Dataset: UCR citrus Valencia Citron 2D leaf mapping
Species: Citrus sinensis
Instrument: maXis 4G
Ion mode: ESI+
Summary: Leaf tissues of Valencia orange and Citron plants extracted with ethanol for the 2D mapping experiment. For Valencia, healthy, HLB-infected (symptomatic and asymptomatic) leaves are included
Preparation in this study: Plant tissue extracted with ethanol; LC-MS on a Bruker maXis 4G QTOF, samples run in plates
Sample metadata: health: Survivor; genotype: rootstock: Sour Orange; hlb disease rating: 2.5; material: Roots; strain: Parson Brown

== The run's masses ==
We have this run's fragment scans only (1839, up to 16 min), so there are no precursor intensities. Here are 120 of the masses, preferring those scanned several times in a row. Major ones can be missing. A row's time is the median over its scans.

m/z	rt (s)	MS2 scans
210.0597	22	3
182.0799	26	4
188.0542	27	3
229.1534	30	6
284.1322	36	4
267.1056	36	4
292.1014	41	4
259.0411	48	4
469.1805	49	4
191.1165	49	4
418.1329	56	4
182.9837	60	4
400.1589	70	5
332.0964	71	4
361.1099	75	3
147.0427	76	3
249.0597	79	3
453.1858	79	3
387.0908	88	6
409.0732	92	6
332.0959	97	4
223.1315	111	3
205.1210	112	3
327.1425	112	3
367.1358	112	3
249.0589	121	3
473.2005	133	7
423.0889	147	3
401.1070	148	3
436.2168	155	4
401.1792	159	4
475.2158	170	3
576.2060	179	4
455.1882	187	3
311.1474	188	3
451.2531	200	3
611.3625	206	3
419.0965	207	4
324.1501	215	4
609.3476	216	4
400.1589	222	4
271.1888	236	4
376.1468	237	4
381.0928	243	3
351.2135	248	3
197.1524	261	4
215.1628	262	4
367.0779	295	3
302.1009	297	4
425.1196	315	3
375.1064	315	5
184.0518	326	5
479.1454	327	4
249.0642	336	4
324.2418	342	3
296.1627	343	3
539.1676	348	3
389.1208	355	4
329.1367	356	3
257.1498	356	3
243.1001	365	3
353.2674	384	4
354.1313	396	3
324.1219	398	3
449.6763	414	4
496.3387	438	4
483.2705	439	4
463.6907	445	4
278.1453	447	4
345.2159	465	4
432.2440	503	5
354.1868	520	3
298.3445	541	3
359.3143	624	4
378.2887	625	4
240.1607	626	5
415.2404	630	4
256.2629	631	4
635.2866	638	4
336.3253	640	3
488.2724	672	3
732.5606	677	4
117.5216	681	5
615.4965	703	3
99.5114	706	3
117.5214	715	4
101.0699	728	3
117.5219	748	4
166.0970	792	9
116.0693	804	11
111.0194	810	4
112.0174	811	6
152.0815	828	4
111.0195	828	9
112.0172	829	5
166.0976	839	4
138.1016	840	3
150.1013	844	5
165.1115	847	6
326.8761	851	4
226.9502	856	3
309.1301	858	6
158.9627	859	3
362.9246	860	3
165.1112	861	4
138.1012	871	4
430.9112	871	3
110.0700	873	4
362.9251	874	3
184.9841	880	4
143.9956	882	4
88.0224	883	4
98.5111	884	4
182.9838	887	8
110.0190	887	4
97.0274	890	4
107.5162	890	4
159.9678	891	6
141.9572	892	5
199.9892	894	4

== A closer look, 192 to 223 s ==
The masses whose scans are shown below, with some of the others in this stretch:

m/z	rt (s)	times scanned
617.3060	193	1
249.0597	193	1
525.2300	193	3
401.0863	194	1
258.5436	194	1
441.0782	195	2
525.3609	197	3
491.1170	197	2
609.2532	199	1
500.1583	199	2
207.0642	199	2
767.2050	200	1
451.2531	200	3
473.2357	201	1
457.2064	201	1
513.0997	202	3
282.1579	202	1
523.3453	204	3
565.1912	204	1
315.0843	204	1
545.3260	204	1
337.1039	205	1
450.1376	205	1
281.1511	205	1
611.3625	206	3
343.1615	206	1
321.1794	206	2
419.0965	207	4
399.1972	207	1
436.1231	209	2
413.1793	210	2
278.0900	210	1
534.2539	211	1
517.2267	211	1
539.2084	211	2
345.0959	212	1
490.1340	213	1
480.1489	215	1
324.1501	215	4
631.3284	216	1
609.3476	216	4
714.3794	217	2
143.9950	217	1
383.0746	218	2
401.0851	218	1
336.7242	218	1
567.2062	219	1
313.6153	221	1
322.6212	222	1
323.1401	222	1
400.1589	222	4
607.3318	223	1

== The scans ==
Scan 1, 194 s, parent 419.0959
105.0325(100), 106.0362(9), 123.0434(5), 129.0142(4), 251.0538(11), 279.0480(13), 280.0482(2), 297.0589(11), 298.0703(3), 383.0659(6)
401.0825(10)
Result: Ion formula C20H19O10+; adduct and structure open.
Assigned peaks: 105.0325 C7H5O+; 123.0434 C7H7O2+; 251.0538 C12H11O6+ loss of C8H8O4; 279.0480 C13H11O7+ loss of C7H8O3; 297.0589 C13H13O8+ loss of C7H6O2; 401.0825 C20H17O9+ loss of H2O

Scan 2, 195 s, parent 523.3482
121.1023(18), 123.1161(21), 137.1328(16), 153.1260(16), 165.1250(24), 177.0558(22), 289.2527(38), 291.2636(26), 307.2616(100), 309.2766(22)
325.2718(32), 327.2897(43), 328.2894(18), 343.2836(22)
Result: Mass differences fit C6H12O6 to 343.2836. Small ions: 123.1161 C9H15+.

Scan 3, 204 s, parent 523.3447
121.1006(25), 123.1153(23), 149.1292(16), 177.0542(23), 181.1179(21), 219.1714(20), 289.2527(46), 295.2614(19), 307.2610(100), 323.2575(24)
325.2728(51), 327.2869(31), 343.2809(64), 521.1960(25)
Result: Mass differences fit C6H12O6 to 343.2809. Small ions: 121.1006 C9H13+.

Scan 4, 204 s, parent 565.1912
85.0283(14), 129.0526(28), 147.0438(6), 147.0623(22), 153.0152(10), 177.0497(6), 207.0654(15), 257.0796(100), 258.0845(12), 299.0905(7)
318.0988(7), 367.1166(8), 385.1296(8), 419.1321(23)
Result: [M+H]+ of C27H32O13; a weak lead is CC1OC(OCC2OC(Oc3cc(O)c4c(c3)OC(c3ccccc3)CC4=O)C(O)C(O)C2O)C(O)C(O)C1O or something close to it.
Assigned peaks: 85.0283 C4H5O2+; 129.0526 C6H9O3+; 147.0438 C9H7O2+; 257.0796 C15H13O4+; 299.0905 C17H15O5+; 367.1166 C21H19O6+ loss of C6H14O7; 385.1296 C14H25O12+ loss of C13H8O; 419.1321 C21H23O9+ loss of C6H10O4

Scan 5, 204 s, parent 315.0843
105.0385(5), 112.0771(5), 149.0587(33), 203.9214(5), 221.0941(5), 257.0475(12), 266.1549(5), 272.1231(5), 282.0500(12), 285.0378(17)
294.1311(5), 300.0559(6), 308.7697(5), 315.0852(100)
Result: Ion formula probably C17H15O6+.

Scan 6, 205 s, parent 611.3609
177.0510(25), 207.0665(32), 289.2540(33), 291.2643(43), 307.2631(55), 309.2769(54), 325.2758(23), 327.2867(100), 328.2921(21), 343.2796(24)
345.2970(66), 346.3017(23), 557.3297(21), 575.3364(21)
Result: Mass differences fit 2 H2O to 575.3364, 3 H2O to 557.3297.

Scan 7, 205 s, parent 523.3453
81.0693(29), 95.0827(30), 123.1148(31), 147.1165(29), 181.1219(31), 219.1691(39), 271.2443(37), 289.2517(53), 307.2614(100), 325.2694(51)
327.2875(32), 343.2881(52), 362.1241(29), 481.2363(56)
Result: Small ions: 147.1165 C11H15+, 81.0693 C6H9+.

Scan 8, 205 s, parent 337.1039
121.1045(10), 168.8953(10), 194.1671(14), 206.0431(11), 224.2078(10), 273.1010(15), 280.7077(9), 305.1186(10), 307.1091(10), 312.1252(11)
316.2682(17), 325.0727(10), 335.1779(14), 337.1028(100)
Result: Ion formula probably C20H17O5+. A better scan would help confirm this.

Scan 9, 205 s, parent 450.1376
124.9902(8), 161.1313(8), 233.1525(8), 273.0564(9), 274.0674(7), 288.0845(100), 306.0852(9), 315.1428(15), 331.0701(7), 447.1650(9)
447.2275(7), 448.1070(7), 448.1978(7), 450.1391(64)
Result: Ion C21H24NO10+, likely [M+H]+ of C21H23NO10; structure open. A better scan would help confirm this.
Assigned peaks: 161.1313 C12H17+; 233.1525 C15H21O2+; 273.0564 C11H13O8+ loss of C10H11NO2; 274.0674 C14H12NO5+ loss of C7H12O5; 288.0845 C15H14NO5+ loss of C6H10O5; 450.1391 C21H24NO10+ (precursor)

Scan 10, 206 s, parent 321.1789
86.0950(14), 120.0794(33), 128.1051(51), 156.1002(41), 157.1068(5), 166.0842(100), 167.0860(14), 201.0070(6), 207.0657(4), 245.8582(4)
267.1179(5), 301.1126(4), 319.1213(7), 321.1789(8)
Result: Ion C17H25N2O4+, likely [M+H]+ of C17H24N2O4; structure open. Class: Carboxylic acids and derivatives.
Possible structures for C17H24N2O4 [M+H]+ (probability): CC(=O)NC(CC(C)C)C(=O)NC(Cc1ccccc1)C(=O)O, p=20%; CCC(C)C(NC(C)=O)C(=O)NC(Cc1ccccc1)C(=O)O (in silico), p=16%; other, p=64%
Assigned peaks: 86.0950 C5H12N+; 120.0794 C8H10N+; 128.1051 C7H14NO+ loss of C10H11NO3; 156.1002 C8H14NO2+ loss of C9H11NO2; 166.0842 C9H12NO2+ loss of C8H13NO2; 321.1789 C17H25N2O4+ (precursor)

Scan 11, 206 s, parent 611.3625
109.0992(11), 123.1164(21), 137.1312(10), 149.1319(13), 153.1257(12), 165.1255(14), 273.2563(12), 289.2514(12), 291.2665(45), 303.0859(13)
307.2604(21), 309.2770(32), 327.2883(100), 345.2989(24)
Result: Small ions: 149.1319 C11H17+, 137.1312 C10H17+, 123.1164 C9H15+.

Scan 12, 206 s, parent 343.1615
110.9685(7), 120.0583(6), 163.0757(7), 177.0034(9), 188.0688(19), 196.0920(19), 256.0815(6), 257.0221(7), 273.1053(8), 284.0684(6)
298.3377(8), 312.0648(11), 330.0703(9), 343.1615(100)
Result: Comes out with scan 10, and together they fit one molecule, C17H24N2O4, as [M+H]+ there and [M+Na]+ here. So this ion is probably C17H24N2NaO4+.

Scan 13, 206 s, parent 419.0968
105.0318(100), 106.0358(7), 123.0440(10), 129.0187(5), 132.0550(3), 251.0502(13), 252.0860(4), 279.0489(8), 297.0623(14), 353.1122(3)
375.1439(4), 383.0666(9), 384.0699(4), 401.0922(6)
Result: Ion formula probably C20H19O10+. A better scan would help confirm this.
Assigned peaks: 105.0318 C7H5O+; 123.0440 C7H7O2+; 279.0489 C13H11O7+ loss of C7H8O3

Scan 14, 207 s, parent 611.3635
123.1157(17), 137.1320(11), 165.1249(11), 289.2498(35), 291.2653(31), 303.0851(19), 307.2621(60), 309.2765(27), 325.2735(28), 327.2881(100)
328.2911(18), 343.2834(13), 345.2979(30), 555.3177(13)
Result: Small ions: 137.1320 C10H17+, 123.1157 C9H15+.

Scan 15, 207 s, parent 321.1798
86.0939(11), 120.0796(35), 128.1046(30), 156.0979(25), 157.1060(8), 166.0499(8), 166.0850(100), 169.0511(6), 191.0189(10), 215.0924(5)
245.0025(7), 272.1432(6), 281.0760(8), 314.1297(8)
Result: Ion formula probably C17H25N2O4+. Class: Carboxylic acids and derivatives.
Possible structures for C17H24N2O4 [M+H]+ (probability): CC(=O)NC(CC(C)C)C(=O)NC(Cc1ccccc1)C(=O)O, p=20%; CCC(C)C(NC(C)=O)C(=O)NC(Cc1ccccc1)C(=O)O (in silico), p=3%; other, p=77%
Assigned peaks: 120.0796 C8H10N+; 128.1046 C7H14NO+ loss of C10H11NO3; 166.0499 C8H8NO3+ loss of C9H17NO; 166.0850 C9H12NO2+ loss of C8H13NO2

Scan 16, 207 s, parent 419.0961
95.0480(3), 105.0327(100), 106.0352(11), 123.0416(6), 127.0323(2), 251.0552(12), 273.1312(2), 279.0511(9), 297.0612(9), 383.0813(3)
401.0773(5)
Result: Ion formula probably C20H19O10+. A better scan would help confirm this.
Assigned peaks: 105.0327 C7H5O+; 123.0416 C7H7O2+; 251.0552 C12H11O6+ loss of C8H8O4

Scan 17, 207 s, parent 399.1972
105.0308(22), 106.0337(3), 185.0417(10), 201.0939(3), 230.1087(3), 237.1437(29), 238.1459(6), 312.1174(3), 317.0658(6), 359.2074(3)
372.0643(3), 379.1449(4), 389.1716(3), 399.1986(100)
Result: Ion formula probably C18H32NaO8+.
Assigned peaks: 105.0308 C5H6NaO+; 237.1437 C12H22NaO3+ loss of C6H10O5; 399.1986 C18H32NaO8+ (precursor)

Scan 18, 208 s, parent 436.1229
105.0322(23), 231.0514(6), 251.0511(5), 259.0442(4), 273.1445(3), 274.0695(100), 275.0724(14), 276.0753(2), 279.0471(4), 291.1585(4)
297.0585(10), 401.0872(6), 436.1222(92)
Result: Ion formula C20H22NO10+; adduct and structure open. Class: Organooxygen compounds. A better scan would help confirm this.
Assigned peaks: 105.0322 C7H5O+; 251.0511 C12H11O6+ loss of C8H11NO4; 274.0695 C14H12NO5+ loss of C6H10O5; 279.0471 C13H11O7+ loss of C7H11NO3; 297.0585 C13H13O8+ loss of C7H9NO2; 436.1222 C20H22NO10+ (precursor)

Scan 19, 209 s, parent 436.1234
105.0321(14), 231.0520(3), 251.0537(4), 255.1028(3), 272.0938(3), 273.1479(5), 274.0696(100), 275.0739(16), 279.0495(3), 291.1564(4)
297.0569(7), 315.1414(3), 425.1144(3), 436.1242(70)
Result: Ion formula C20H22NO10+; adduct and structure open. A better scan would help confirm this.
Assigned peaks: 105.0321 C7H5O+; 273.1479 C17H21O3+ loss of C3HNO7; 274.0696 C14H12NO5+ loss of C6H10O5; 297.0569 C13H13O8+ loss of C7H9NO2; 436.1242 C20H22NO10+ (precursor)

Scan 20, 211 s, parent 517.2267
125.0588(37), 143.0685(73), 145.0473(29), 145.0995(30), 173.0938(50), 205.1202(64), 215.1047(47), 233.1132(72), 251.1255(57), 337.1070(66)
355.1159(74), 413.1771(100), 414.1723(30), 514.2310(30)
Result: Ion formula probably C24H37O12+.
Assigned peaks: 125.0588 C7H9O2+; 143.0685 C7H11O3+; 145.0473 C6H9O4+; 145.0995 C11H13+; 173.0938 C12H13O+; 205.1202 C13H17O2+; 215.1047 C14H15O2+; 233.1132 C14H17O3+; 251.1255 C14H19O4+; 337.1070 C13H21O10+ loss of C11H16O2; 413.1771 C20H29O9+ loss of C4H8O3

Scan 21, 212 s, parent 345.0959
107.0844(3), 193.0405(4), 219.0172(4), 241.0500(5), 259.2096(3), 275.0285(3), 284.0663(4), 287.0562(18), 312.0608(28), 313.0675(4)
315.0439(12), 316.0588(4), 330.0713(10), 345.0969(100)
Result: Ion C18H17O7+, likely [M+H]+ of C18H16O7; structure open.

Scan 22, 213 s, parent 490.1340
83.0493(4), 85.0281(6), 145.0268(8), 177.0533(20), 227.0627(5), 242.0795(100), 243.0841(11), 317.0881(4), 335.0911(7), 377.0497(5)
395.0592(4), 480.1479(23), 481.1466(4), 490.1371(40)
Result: Small ions: 85.0281 C4H5O2+. Formula candidates: C23H24NO11+, score 0.20.

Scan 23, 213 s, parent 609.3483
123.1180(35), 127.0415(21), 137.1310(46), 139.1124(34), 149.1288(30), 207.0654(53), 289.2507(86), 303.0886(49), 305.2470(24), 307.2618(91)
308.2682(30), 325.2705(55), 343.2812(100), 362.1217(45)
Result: Ion formula probably C29H53O13+. Another ion of the same compound would help confirm this.
Assigned peaks: 137.1310 C10H17+; 289.2507 C20H33O+; 303.0886 C9H19O11+; 305.2470 C20H33O2+; 307.2618 C20H35O2+; 325.2705 C20H37O3+; 343.2812 C20H39O4+

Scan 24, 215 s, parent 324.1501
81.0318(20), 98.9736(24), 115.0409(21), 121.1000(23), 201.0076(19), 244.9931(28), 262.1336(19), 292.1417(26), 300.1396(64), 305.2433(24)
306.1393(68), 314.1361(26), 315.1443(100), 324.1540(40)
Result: Mass differences fit H2O to 306.1393. Small ions: 121.1000 C9H13+.

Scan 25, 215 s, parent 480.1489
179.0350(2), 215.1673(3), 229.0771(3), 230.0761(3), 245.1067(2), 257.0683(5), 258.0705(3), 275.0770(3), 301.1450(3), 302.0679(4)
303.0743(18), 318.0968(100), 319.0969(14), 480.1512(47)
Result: Ion C22H26NO11+, likely [M+H]+ of C22H25NO11; structure open. Class: Quinolines and derivatives.
Assigned peaks: 302.0679 C8H16NO11+ loss of C14H10; 318.0968 C16H16NO6+ loss of C6H10O5; 319.0969 C13H19O9+ loss of C9H7NO2; 480.1512 C22H26NO11+ (precursor)

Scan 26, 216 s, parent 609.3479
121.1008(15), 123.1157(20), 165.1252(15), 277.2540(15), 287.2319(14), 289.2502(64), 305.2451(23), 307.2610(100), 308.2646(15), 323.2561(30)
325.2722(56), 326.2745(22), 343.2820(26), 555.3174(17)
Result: Ion C29H53O13+, likely [M+H]+ of C29H52O13; structure open. Another ion of the same compound would help confirm this.
Assigned peaks: 121.1008 C9H13+; 123.1157 C9H15+; 165.1252 C11H17O+; 287.2319 C20H31O+; 289.2502 C20H33O+; 305.2451 C20H33O2+; 307.2610 C20H35O2+; 323.2561 C20H35O3+; 325.2722 C20H37O3+; 343.2820 C20H39O4+

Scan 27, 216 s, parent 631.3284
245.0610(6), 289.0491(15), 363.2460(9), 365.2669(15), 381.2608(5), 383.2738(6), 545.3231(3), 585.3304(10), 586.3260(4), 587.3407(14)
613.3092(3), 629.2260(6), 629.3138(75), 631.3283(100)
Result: Comes out with scan 26, and together they fit one molecule, C29H52O13, as [M+H]+ there and [M+Na]+ here. So this ion is probably C29H52NaO13+.

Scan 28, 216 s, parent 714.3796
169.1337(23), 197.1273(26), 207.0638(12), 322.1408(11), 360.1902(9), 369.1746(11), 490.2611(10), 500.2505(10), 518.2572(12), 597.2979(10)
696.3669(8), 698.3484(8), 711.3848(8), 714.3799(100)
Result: Ion C35H52N7O9+, likely [M+H]+ of C35H51N7O9; structure open. Class: Carboxylic acids and derivatives. A better scan would help confirm this.
Possible structures for C35H51N7O9 [M+H]+ (probability): CC(C)C1NC(=O)C2CCCN2C(=O)C(C(C)C)NC(=O)C2CCCN2C(=O)C(C(C)O)NC(=O)CNC(=O)C(Cc2ccc(O)cc2)NC1=O (in silico), p=19%; other, p=81%
Assigned peaks: 197.1273 C10H17N2O2+; 696.3669 C35H50N7O8+ loss of H2O; 698.3484 C34H48N7O9+ loss of CH4; 714.3799 C35H52N7O9+ (precursor)

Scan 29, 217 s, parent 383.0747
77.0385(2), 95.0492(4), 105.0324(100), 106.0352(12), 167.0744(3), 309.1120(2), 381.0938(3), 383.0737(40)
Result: Ion formula probably C20H15O8+. Possibly formed in the source.
Assigned peaks: 95.0492 C6H7O+; 105.0324 C7H5O+; 383.0737 C20H15O8+ (precursor)

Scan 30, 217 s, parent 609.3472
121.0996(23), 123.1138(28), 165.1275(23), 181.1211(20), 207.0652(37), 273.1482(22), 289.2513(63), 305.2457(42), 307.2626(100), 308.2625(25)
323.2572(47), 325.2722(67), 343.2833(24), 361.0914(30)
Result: Ion C29H53O13+, likely [M+H]+ of C29H52O13; structure open. Another ion of the same compound would help confirm this.
Assigned peaks: 121.0996 C9H13+; 165.1275 C11H17O+; 181.1211 C11H17O2+; 207.0652 C11H11O4+; 273.1482 C17H21O3+; 289.2513 C20H33O+; 305.2457 C20H33O2+; 307.2626 C20H35O2+; 323.2572 C20H35O3+; 325.2722 C20H37O3+; 343.2833 C20H39O4+; 361.0914 C11H21O13+

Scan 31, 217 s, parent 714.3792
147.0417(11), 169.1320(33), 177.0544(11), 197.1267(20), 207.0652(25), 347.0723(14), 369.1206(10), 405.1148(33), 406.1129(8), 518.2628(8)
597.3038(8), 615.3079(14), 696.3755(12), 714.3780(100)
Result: Ion C35H52N7O9+, likely [M+H]+ of C35H51N7O9; structure open. Class: Carboxylic acids and derivatives. A better scan would help confirm this.
Possible structures for C35H51N7O9 [M+H]+ (probability): CC(C)C1NC(=O)C2CCCN2C(=O)C(C(C)C)NC(=O)C2CCCN2C(=O)C(C(C)O)NC(=O)CNC(=O)C(Cc2ccc(O)cc2)NC1=O (in silico), p=17%; other, p=83%
Assigned peaks: 169.1320 C9H17N2O+; 177.0544 C10H9O3+; 197.1267 C10H17N2O2+; 369.1206 C23H17N2O3+; 518.2628 C30H36N3O5+ loss of C5H16N4O4; 615.3079 C30H43N6O8+ loss of C5H9NO; 714.3780 C35H52N7O9+ (precursor)

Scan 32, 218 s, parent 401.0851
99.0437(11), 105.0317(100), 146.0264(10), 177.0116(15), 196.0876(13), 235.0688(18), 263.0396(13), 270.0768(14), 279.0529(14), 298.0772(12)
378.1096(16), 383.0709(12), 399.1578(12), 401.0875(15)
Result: Mass differences fit H2O to 383.0709. Formula candidates: C18H17ClF3N2O3+, score 0.47; C17H17F3N2O4P+, score 0.45.

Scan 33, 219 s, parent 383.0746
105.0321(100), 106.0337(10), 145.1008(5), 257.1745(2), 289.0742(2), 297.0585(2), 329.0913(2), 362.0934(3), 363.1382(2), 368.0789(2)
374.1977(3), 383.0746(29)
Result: Small ions: 145.1008 C11H13+. Formula candidates: C18H15ClF3N2O2+, score 0.40; C17H15F3N2O3P+, score 0.20.

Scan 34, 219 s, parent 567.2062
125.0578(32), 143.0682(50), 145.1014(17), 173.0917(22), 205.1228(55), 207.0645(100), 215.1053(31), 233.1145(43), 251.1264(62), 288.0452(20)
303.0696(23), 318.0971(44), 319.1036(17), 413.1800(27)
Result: Unassigned.

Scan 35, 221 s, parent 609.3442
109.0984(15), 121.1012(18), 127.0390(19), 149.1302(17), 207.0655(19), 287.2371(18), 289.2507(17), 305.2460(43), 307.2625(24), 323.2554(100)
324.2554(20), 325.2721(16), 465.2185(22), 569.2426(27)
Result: Ion C29H53O13+, likely [M+H]+ of C29H52O13; structure open. Another ion of the same compound would help confirm this.
Assigned peaks: 121.1012 C9H13+; 127.0390 C6H7O3+; 149.1302 C11H17+; 287.2371 C20H31O+; 289.2507 C20H33O+; 305.2460 C20H33O2+; 307.2625 C20H35O2+; 323.2554 C20H35O3+; 325.2721 C20H37O3+

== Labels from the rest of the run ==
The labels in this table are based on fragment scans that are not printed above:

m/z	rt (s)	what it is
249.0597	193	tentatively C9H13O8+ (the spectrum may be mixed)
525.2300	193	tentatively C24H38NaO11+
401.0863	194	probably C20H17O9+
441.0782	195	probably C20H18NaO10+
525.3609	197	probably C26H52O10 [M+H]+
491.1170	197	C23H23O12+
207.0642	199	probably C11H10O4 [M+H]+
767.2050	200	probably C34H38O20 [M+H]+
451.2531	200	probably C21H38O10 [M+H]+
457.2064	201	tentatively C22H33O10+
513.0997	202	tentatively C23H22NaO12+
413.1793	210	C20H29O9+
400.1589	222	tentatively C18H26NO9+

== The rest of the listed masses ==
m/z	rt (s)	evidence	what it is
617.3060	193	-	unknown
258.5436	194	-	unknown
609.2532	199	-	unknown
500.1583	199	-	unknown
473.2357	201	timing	probably [M+Na]+ of the molecule that gives 451.2531 (C21H38O10)
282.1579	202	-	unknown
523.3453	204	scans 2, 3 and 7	unknown
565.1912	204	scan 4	tentatively CC1OC(OCC2OC(Oc3cc(O)c4c(c3)OC(c3ccccc3)CC4=O)C(O)C(O)C2O)C(O)C(O)C1O or an isomer, C27H32O13 [M+H]+
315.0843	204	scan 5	tentatively C17H15O6+
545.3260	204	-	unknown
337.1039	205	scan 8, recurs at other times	tentatively C20H17O5+ (perhaps background, or a peak's tail)
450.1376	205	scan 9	probably C21H23NO10 [M+H]+
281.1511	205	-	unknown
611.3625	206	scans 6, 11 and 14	unknown
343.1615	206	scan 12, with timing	probably [M+Na]+ of the molecule that gives 321.1794 (C17H24N2O4)
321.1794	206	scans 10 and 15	probably C17H24N2O4 [M+H]+
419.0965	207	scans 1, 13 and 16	C20H19O10+
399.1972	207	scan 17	tentatively C18H32NaO8+
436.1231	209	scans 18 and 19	probably C20H22NO10+
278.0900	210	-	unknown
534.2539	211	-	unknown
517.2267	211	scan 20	tentatively C24H37O12+
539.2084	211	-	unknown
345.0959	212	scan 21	probably C18H16O7 [M+H]+
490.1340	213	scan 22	unknown
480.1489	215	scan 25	probably C22H25NO11 [M+H]+
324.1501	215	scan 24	unknown
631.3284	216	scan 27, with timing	probably [M+Na]+ of the molecule that gives 609.3476 (C29H52O13)
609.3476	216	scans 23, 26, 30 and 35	probably C29H52O13 [M+H]+
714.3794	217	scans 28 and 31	probably C35H51N7O9 [M+H]+
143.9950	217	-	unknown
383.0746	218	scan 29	tentatively C20H15O8+
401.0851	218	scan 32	unknown
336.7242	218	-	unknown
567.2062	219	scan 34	unknown
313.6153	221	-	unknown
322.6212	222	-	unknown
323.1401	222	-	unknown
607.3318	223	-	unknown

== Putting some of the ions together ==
- At 200 s, 2 masses probably come from one molecule, C21H38O10: 451.2531 [M+H]+ and 473.2357 [M+Na]+.
- At 206 s, 2 masses probably come from one molecule, C17H24N2O4: 321.1794 [M+H]+ and 343.1615 [M+Na]+.
- At 216 s, 2 masses probably come from one molecule, C29H52O13: 609.3476 [M+H]+ and 631.3284 [M+Na]+.